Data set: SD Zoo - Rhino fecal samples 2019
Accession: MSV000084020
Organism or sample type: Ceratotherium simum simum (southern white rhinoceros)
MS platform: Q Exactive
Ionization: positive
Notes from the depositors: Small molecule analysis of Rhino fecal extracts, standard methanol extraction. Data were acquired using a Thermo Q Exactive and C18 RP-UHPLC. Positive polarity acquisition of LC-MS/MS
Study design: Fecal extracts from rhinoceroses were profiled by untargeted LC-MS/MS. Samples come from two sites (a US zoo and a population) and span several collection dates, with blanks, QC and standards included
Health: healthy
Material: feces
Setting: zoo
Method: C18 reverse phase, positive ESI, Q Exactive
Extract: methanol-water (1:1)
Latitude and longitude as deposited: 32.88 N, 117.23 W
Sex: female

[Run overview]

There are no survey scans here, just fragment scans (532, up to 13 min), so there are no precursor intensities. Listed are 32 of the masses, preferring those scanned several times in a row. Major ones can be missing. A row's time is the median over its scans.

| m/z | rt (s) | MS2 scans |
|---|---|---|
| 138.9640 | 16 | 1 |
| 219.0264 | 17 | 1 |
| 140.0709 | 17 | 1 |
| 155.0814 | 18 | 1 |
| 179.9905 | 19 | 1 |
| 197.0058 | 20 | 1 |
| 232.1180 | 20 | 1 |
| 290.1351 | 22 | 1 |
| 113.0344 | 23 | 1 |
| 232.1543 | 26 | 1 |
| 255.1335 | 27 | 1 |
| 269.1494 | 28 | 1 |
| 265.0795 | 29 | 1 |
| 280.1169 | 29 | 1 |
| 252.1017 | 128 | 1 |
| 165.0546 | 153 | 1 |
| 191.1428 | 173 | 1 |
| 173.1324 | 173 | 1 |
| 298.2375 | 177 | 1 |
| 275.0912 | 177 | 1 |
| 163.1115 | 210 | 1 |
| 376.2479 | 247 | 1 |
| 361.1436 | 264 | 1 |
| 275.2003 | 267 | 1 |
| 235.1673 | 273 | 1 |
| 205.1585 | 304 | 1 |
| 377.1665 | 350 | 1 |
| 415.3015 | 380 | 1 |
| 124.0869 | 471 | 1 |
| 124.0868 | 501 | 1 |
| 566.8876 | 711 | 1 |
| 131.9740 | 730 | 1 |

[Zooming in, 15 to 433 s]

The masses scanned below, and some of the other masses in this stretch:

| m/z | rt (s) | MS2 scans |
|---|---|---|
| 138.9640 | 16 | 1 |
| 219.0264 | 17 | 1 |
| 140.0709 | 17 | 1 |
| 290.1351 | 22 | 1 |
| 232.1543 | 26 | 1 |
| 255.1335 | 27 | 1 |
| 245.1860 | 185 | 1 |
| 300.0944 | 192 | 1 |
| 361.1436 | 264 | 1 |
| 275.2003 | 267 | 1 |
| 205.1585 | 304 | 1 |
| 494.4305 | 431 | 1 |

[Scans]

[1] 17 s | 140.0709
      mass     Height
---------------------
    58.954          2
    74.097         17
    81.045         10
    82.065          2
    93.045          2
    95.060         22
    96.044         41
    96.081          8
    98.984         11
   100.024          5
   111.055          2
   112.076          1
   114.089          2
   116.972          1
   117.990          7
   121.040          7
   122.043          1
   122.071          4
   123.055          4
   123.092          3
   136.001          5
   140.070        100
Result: Composition C7H10NO2+; not identified further. Possibly formed in the source.

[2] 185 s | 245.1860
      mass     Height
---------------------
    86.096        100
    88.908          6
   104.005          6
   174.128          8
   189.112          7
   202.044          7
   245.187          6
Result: Ion C12H25N2O3+, likely [M+H]+ of C12H24N2O3; structure open. Estimated probability 0.78. Likely class: Carboxylic acids and derivatives. This scan alone may not settle the call.
Ranked candidates for C12H24N2O3 [M+H]+: 28% Leucylleucine, CC(C)CC(N)C(=O)NC(CC(C)C)C(=O)O; 3% H-Leu-Ile-OH, CCC(C)C(NC(=O)C(N)CC(C)C)C(=O)O; 69% not listed
Peak assignments: 86.096 = C5H12N+; 174.128 = C12H16N+; 245.187 = precursor

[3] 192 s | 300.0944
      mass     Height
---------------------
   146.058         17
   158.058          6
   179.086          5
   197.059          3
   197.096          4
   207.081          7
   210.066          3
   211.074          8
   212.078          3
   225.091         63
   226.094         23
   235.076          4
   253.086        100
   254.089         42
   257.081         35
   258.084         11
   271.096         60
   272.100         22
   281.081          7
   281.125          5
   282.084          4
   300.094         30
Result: Probably not a sample metabolite as such: calcium adduct ion, CaC12H22NO3S+. Estimated probability 0.55.

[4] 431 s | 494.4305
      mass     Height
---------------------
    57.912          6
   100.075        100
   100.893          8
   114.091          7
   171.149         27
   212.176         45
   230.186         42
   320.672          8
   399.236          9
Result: Ion C29H56N3O3+, likely [M+H]+ of C29H55N3O3; structure open. Estimated probability 0.90.
Peak assignments: 100.075 = C5H10NO+; 114.091 = C6H12NO+; 171.149 = C9H19N2O+; 212.176 = C11H22N3O+; 230.186 = C11H24N3O2+

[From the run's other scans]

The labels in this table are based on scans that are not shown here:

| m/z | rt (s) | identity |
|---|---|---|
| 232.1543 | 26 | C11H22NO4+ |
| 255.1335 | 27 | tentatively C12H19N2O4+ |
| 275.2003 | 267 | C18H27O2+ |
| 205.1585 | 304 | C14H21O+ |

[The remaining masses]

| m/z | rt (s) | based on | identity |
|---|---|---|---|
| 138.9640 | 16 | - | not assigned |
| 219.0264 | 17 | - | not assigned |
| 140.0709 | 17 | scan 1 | probably C7H10NO2+ |
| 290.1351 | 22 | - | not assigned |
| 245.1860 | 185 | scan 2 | probably C12H24N2O3 [M+H]+ |
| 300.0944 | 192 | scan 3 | probably a calcium adduct ion |
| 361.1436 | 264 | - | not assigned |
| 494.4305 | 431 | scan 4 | probably C29H55N3O3 [M+H]+ |